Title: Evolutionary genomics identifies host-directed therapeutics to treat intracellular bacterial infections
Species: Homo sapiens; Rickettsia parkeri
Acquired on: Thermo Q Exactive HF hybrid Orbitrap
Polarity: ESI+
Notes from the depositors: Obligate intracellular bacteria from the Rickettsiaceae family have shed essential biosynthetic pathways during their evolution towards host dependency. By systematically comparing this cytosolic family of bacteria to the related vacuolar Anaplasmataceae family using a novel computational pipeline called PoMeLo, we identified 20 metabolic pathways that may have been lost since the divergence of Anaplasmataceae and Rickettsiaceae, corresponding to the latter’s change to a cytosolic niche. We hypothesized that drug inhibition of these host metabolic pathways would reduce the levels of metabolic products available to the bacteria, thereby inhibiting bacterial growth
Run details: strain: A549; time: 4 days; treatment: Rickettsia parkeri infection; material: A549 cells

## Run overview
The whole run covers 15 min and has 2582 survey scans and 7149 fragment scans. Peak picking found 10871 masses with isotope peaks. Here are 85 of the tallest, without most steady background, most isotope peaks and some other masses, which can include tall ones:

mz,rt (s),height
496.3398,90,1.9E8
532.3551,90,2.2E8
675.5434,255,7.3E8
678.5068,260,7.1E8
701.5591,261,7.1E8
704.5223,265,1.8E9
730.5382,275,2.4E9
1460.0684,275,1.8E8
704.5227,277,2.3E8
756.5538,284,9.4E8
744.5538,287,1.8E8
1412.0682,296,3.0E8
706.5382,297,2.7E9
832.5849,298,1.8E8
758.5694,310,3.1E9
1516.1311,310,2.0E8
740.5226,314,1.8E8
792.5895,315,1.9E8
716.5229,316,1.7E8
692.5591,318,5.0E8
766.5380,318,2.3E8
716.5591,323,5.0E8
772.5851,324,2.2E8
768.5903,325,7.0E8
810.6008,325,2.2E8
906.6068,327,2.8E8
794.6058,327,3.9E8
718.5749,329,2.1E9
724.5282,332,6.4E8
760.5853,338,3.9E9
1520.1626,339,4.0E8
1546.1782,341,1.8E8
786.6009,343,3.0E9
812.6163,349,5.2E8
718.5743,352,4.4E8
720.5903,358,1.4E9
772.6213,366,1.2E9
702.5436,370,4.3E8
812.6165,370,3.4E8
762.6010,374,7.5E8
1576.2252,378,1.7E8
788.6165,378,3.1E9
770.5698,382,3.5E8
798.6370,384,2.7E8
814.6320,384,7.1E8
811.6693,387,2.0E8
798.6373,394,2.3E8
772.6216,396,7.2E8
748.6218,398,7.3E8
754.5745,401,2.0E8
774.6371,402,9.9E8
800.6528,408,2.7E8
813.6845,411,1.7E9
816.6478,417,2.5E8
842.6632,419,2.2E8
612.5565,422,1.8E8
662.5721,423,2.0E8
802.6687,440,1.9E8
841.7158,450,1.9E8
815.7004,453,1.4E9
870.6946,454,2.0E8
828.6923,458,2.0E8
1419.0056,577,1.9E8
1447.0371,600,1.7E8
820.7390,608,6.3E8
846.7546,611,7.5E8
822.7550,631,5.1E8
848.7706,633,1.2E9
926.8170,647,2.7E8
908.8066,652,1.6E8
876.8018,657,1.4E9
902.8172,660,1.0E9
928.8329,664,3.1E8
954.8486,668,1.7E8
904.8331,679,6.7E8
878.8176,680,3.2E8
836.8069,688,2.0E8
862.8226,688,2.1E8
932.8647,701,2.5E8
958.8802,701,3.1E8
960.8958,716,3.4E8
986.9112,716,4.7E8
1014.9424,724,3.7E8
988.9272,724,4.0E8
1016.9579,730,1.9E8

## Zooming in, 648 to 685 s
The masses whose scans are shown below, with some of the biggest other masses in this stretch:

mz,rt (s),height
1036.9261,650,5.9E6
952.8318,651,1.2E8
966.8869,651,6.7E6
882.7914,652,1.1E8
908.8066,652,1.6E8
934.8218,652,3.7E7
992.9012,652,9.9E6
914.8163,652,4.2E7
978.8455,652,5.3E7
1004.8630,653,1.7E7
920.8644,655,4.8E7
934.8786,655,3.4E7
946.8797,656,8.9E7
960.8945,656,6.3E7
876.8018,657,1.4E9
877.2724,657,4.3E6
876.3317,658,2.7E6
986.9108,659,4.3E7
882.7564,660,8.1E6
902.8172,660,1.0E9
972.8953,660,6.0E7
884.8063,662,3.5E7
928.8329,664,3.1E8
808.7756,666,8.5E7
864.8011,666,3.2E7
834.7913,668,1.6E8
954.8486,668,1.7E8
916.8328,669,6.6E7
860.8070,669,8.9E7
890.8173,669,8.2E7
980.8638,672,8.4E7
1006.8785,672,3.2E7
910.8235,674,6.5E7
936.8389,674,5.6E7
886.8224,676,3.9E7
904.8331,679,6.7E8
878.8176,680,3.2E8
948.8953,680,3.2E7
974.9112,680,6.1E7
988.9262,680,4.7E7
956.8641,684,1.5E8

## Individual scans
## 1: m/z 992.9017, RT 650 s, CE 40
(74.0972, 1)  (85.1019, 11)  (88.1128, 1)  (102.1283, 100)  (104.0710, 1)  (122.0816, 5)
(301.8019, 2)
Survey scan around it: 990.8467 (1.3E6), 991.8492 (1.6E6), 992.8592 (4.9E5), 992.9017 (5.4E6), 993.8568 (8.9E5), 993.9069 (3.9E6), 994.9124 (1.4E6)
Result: By mass alone: 102.1283 C6H16N+, 85.1019 C6H13+. No formula scored well. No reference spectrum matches.

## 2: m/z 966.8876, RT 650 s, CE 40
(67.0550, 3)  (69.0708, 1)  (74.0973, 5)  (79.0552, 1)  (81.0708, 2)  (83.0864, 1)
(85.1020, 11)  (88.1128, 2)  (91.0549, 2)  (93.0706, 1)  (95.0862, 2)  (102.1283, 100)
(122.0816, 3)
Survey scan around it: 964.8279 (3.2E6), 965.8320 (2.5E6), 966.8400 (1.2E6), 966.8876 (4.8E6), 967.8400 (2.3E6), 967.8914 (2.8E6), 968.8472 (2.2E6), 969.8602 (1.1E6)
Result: By mass alone: 102.1283 C6H16N+, 85.1020 C6H13+, 74.0973 C4H12N+. No formula scored well. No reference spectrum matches.

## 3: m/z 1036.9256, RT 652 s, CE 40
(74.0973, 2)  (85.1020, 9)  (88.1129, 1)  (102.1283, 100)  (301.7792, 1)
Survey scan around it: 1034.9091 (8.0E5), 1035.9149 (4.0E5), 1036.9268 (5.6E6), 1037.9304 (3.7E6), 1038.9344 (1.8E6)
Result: By mass alone: 102.1283 C6H16N+, 85.1020 C6H13+. No formula scored well. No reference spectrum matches.

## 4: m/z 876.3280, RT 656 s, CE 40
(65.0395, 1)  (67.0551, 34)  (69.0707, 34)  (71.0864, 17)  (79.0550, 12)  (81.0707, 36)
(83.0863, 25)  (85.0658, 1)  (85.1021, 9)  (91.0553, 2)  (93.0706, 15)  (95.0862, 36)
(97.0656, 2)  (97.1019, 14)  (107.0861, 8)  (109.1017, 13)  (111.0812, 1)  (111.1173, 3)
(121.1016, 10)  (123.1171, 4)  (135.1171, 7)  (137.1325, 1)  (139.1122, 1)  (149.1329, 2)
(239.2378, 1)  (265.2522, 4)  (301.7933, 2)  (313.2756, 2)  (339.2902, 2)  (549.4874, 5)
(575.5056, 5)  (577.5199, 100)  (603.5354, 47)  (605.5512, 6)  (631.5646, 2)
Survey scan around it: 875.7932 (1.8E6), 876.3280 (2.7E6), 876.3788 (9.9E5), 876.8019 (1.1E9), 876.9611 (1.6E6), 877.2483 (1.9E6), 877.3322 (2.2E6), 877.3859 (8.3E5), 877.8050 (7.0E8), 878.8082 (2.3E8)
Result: By mass alone: 121.1016 C9H13+, 109.1017 C8H13+, 107.0861 C8H11+, 97.1019 C7H13+, 95.0862 C7H11+, 93.0706 C7H9+, 85.1021 C6H13+, 83.0863 C6H11+, 81.0707 C6H9+, 79.0550 C6H7+, 71.0864 C5H11+, 69.0707 C5H9+, 67.0551 C5H7+. No formula scored well. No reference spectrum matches. The spectrum may be mixed.

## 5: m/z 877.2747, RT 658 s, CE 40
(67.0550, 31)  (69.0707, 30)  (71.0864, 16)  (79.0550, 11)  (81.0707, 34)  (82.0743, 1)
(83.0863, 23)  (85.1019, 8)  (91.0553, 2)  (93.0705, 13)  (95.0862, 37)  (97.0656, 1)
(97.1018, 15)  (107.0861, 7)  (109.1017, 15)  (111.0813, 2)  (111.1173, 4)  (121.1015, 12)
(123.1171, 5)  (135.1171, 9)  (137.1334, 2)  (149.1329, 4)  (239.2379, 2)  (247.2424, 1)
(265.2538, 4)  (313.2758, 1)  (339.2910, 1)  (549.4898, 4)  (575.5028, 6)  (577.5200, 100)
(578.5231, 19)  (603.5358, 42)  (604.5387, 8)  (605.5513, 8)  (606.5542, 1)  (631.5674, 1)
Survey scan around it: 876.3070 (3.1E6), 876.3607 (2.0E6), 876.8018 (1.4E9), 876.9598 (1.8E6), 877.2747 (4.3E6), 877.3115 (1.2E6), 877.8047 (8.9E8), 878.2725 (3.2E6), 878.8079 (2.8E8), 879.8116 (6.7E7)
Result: By mass alone: 121.1015 C9H13+, 109.1017 C8H13+, 107.0861 C8H11+, 97.1018 C7H13+, 95.0862 C7H11+, 93.0705 C7H9+, 85.1019 C6H13+, 83.0863 C6H11+, 81.0707 C6H9+, 79.0550 C6H7+, 71.0864 C5H11+, 69.0707 C5H9+, 67.0550 C5H7+. No formula scored well. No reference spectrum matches. The spectrum may be mixed.

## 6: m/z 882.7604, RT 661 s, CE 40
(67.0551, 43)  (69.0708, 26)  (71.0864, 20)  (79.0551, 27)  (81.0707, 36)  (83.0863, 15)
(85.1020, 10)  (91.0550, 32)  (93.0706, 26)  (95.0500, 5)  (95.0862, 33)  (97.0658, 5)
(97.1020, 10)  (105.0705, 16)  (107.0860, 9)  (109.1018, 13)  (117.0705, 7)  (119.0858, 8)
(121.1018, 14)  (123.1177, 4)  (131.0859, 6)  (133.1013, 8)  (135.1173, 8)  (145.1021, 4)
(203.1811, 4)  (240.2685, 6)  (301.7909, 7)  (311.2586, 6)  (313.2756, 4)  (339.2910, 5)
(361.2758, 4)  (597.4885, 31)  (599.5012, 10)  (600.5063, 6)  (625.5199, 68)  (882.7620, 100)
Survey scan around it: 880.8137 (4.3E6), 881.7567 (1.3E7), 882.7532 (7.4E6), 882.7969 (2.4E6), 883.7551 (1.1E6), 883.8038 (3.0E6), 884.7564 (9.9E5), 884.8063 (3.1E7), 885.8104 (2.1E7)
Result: Tentative composition C55H102NaO6+.

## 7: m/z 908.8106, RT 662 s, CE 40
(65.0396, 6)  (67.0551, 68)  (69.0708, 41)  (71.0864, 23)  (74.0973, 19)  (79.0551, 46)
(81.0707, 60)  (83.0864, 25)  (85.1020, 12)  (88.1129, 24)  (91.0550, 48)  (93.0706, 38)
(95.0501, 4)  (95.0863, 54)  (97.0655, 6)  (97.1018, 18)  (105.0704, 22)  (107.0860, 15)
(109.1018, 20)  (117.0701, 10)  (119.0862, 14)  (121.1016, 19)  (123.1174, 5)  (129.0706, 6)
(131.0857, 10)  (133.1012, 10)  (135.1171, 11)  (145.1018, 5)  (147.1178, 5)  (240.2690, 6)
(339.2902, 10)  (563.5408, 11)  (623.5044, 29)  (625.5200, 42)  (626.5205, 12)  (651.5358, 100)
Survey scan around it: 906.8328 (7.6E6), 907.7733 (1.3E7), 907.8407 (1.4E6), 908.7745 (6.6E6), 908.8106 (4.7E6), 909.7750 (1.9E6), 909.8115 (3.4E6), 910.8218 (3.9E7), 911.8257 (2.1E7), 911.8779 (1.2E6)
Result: Tentative composition C59H106NO5+. A better scan would help confirm this. The spectrum may be mixed.
Peak assignments: 147.1178: C11H15+; 145.1018: C11H13+; 135.1171: C10H15+; 133.1012: C10H13+; 131.0857: C10H11+; 129.0706: C10H9+; 123.1174: C9H15+; 121.1016: C9H13+; 119.0862: C9H11+; 117.0701: C9H9+; 109.1018: C8H13+; 107.0860: C8H11+; 105.0704: C8H9+; 97.1018: C7H13+; 97.0655: C6H9O+; 95.0863: C7H11+; 95.0501: C6H7O+; 93.0706: C7H9+; 91.0550: C7H7+; 85.1020: C6H13+; 83.0864: C6H11+; 81.0707: C6H9+; 79.0551: C6H7+; 71.0864: C5H11+; 69.0708: C5H9+; 67.0551: C5H7+; 65.0396: C5H5+

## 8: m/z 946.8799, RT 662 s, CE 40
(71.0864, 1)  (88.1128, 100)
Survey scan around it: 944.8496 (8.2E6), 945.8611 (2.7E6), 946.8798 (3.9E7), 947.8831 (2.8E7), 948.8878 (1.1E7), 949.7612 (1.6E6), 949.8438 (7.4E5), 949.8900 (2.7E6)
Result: Tentative composition C60H116NO6+.

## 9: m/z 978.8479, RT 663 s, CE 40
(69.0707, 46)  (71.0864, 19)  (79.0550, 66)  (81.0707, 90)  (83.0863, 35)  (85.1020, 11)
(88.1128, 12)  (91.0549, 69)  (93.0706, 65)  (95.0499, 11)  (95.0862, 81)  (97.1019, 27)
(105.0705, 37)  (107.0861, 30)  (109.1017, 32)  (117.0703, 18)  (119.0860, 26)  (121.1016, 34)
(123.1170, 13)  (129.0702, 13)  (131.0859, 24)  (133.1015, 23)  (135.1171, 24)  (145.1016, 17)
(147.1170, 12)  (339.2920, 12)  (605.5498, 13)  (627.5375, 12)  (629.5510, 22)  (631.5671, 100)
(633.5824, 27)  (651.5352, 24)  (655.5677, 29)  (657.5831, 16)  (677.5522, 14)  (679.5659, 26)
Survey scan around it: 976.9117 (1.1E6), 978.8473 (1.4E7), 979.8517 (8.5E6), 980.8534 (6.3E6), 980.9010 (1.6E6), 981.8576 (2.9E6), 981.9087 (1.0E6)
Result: The ion is C63H112NO6+.
Peak assignments: 627.5375: C41H71O4+; 339.2920: C21H39O3+; 147.1170: C11H15+; 145.1016: C11H13+; 135.1171: C10H15+; 133.1015: C10H13+; 131.0859: C10H11+; 129.0702: C10H9+; 123.1170: C9H15+; 121.1016: C9H13+; 119.0860: C9H11+; 117.0703: C9H9+; 109.1017: C8H13+; 107.0861: C8H11+; 105.0705: C8H9+; 97.1019: C7H13+; 95.0862: C7H11+; 95.0499: C6H7O+; 93.0706: C7H9+; 91.0549: C7H7+; 85.1020: C6H13+; 83.0863: C6H11+; 81.0707: C6H9+; 79.0550: C6H7+; 71.0864: C5H11+; 69.0707: C5H9+

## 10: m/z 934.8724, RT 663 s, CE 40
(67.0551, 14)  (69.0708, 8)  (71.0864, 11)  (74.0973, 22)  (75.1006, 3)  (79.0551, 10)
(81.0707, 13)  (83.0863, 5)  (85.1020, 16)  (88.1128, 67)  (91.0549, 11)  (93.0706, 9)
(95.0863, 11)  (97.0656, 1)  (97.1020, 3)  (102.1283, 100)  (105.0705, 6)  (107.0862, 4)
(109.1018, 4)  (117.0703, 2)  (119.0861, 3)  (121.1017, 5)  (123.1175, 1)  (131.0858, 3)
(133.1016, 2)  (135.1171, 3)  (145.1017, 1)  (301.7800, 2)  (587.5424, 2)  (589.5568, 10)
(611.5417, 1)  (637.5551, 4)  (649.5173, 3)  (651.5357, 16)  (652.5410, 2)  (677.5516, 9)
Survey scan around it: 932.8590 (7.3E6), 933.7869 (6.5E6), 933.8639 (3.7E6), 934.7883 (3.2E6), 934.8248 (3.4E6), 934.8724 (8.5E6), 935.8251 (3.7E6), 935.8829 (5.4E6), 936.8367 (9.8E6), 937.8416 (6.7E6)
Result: Tentative composition C59H114NO6+. What was isolated is the M+2 isotope of that ion.

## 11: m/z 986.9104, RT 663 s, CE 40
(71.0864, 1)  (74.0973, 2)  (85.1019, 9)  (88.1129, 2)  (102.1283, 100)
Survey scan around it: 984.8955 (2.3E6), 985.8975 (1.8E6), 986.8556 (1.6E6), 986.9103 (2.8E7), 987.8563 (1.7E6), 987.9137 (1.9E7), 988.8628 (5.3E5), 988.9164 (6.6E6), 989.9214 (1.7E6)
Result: Tentative composition C63H120NO6+.
Peak assignments: 85.1019: C6H13+

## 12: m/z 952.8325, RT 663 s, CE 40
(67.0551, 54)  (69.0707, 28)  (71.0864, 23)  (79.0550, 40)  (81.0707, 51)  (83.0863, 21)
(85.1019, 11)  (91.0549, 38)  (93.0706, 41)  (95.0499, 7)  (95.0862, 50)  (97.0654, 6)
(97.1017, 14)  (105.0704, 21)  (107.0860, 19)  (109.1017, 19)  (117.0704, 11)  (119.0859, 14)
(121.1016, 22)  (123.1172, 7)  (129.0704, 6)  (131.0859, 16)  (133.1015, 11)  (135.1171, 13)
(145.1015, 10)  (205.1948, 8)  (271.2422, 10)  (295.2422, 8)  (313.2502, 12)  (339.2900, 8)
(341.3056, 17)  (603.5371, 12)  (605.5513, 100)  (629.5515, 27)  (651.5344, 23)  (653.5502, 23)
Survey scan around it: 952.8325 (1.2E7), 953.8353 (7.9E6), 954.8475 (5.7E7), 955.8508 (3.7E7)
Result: The ion is C61H110NO6+.
Peak assignments: 603.5371: C39H71O4+; 145.1015: C11H13+; 135.1171: C10H15+; 133.1015: C10H13+; 131.0859: C10H11+; 129.0704: C10H9+; 123.1172: C9H15+; 121.1016: C9H13+; 119.0859: C9H11+; 117.0704: C9H9+; 109.1017: C8H13+; 107.0860: C8H11+; 105.0704: C8H9+; 97.1017: C7H13+; 97.0654: C6H9O+; 95.0862: C7H11+; 95.0499: C6H7O+; 93.0706: C7H9+; 91.0549: C7H7+; 85.1019: C6H13+; 83.0863: C6H11+; 81.0707: C6H9+; 79.0550: C6H7+; 71.0864: C5H11+; 69.0707: C5H9+; 67.0551: C5H7+

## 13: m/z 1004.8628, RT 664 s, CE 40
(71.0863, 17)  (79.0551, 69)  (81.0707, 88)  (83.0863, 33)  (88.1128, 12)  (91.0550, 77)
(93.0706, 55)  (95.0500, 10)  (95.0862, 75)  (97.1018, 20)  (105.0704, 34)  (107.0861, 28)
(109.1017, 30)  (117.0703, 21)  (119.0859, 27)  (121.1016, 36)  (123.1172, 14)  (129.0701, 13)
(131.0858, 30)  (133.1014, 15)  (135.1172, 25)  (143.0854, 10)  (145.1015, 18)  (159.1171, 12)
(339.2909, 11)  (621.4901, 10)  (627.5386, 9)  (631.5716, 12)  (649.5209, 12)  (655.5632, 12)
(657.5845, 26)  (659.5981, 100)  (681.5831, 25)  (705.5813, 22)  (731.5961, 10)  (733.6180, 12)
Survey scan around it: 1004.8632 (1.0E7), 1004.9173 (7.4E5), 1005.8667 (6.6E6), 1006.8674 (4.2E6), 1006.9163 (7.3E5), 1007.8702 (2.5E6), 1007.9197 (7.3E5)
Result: The ion is C65H114NO6+.
Peak assignments: 733.6180: C49H81O4+; 657.5845: C43H77O4+; 631.5716: C41H75O4+; 627.5386: C41H71O4+; 621.4901: C41H65O4+; 339.2909: C21H39O3+; 159.1171: C12H15+; 145.1015: C11H13+; 143.0854: C11H11+; 135.1172: C10H15+; 133.1014: C10H13+; 131.0858: C10H11+; 129.0701: C10H9+; 123.1172: C9H15+; 121.1016: C9H13+; 119.0859: C9H11+; 117.0703: C9H9+; 109.1017: C8H13+; 107.0861: C8H11+; 105.0704: C8H9+; 97.1018: C7H13+; 95.0862: C7H11+; 95.0500: C6H7O+; 93.0706: C7H9+; 91.0550: C7H7+; 83.0863: C6H11+; 81.0707: C6H9+; 79.0551: C6H7+; 71.0863: C5H11+

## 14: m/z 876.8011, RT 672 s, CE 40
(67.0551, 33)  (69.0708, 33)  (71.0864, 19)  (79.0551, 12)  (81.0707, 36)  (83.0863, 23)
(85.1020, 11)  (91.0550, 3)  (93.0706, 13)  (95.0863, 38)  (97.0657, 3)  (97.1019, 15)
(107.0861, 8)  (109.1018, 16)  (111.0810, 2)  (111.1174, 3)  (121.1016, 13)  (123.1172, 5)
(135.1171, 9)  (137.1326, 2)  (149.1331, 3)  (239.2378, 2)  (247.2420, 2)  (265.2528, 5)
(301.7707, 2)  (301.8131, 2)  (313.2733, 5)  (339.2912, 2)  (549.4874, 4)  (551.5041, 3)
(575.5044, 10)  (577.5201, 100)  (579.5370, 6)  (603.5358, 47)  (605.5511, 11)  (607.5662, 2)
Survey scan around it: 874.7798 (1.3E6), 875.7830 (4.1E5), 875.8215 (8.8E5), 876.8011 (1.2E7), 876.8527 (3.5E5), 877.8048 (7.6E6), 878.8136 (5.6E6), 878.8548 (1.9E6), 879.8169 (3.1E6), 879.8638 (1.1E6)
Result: Lipid: TG 52:2 (C55H102O6, [M+NH4]+).
Peak assignments: 579.5370: C37H71O4+; 135.1171: C10H15+; 123.1172: C9H15+; 121.1016: C9H13+; 109.1018: C8H13+; 107.0861: C8H11+; 97.1019: C7H13+; 95.0863: C7H11+; 93.0706: C7H9+; 85.1020: C6H13+; 83.0863: C6H11+; 81.0707: C6H9+; 79.0551: C6H7+; 71.0864: C5H11+; 69.0708: C5H9+; 67.0551: C5H7+

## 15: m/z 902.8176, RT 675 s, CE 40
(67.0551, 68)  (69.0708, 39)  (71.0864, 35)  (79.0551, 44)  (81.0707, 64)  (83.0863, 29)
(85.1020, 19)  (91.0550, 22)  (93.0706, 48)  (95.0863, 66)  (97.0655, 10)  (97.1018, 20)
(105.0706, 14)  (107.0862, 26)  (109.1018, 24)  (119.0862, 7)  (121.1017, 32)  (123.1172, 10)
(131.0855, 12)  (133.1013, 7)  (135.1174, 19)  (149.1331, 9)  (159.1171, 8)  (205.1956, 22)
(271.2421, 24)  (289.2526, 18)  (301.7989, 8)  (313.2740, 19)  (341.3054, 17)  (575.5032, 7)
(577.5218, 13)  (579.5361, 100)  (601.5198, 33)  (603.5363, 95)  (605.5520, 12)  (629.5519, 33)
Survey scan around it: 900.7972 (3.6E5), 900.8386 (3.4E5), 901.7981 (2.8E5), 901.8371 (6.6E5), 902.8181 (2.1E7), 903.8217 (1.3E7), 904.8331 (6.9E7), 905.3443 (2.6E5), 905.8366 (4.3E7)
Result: Level 3: TG 54:3 | C57H104O6 | [M+NH4]+.
Peak assignments: 577.5218: C37H69O4+; 205.1956: C15H25+; 159.1171: C12H15+; 149.1331: C11H17+; 135.1174: C10H15+; 133.1013: C10H13+; 131.0855: C10H11+; 123.1172: C9H15+; 121.1017: C9H13+; 119.0862: C9H11+; 109.1018: C8H13+; 107.0862: C8H11+; 105.0706: C8H9+; 97.1018: C7H13+; 97.0655: C6H9O+; 95.0863: C7H11+; 93.0706: C7H9+; 91.0550: C7H7+; 85.1020: C6H13+; 83.0863: C6H11+; 81.0707: C6H9+; 79.0551: C6H7+; 71.0864: C5H11+; 69.0708: C5H9+; 67.0551: C5H7+

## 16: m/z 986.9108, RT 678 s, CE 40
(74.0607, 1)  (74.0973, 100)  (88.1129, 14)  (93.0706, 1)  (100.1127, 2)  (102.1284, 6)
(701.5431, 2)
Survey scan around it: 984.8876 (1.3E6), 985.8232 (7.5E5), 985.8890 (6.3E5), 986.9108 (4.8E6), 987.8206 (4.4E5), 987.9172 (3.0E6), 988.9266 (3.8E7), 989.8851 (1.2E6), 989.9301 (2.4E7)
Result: The ion is C63H120NO6+. Class: Glycerolipids.

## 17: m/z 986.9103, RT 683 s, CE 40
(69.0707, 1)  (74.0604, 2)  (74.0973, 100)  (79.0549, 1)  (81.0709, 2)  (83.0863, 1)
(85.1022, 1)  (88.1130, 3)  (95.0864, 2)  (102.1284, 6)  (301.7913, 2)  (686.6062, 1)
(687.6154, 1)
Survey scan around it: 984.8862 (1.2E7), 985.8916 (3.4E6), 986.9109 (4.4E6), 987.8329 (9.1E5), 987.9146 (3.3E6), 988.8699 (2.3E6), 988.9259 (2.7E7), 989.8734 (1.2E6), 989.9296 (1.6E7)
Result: The ion is C63H120NO6+.

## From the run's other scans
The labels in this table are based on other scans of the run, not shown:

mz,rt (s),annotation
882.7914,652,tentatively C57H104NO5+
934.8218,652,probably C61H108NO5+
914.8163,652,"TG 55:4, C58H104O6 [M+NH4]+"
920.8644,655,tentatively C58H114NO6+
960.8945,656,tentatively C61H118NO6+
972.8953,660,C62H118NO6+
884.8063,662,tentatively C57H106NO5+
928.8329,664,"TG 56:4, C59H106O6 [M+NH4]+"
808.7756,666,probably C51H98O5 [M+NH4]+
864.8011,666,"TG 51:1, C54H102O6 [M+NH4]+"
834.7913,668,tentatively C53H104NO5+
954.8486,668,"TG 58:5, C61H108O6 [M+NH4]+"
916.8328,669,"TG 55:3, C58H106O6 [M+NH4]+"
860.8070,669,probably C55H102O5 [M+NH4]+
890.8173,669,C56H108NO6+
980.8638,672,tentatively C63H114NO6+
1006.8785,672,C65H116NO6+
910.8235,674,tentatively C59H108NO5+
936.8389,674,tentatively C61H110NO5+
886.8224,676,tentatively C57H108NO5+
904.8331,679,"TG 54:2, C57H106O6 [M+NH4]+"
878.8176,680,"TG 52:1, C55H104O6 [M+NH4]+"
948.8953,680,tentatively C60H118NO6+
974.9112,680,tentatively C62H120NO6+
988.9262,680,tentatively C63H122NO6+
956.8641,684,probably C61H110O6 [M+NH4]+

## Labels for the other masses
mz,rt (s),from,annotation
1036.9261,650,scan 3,no label
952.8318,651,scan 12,C61H110NO6+
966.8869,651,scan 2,no label
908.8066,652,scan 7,tentatively C59H106NO5+ (the spectrum may be mixed)
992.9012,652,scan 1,no label
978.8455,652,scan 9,C63H112NO6+
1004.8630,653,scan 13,C65H114NO6+
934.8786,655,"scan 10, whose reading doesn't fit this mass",no label
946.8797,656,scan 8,tentatively C60H116NO6+
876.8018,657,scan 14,"TG 52:2, C55H102O6 [M+NH4]+"
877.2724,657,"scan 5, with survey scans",probably an isotope peak of 876.9314
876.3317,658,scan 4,no label
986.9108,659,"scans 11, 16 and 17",tentatively C63H120NO6+
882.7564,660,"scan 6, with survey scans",probably an isotope peak of 881.7567
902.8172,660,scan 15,"TG 54:3, C57H104O6 [M+NH4]+"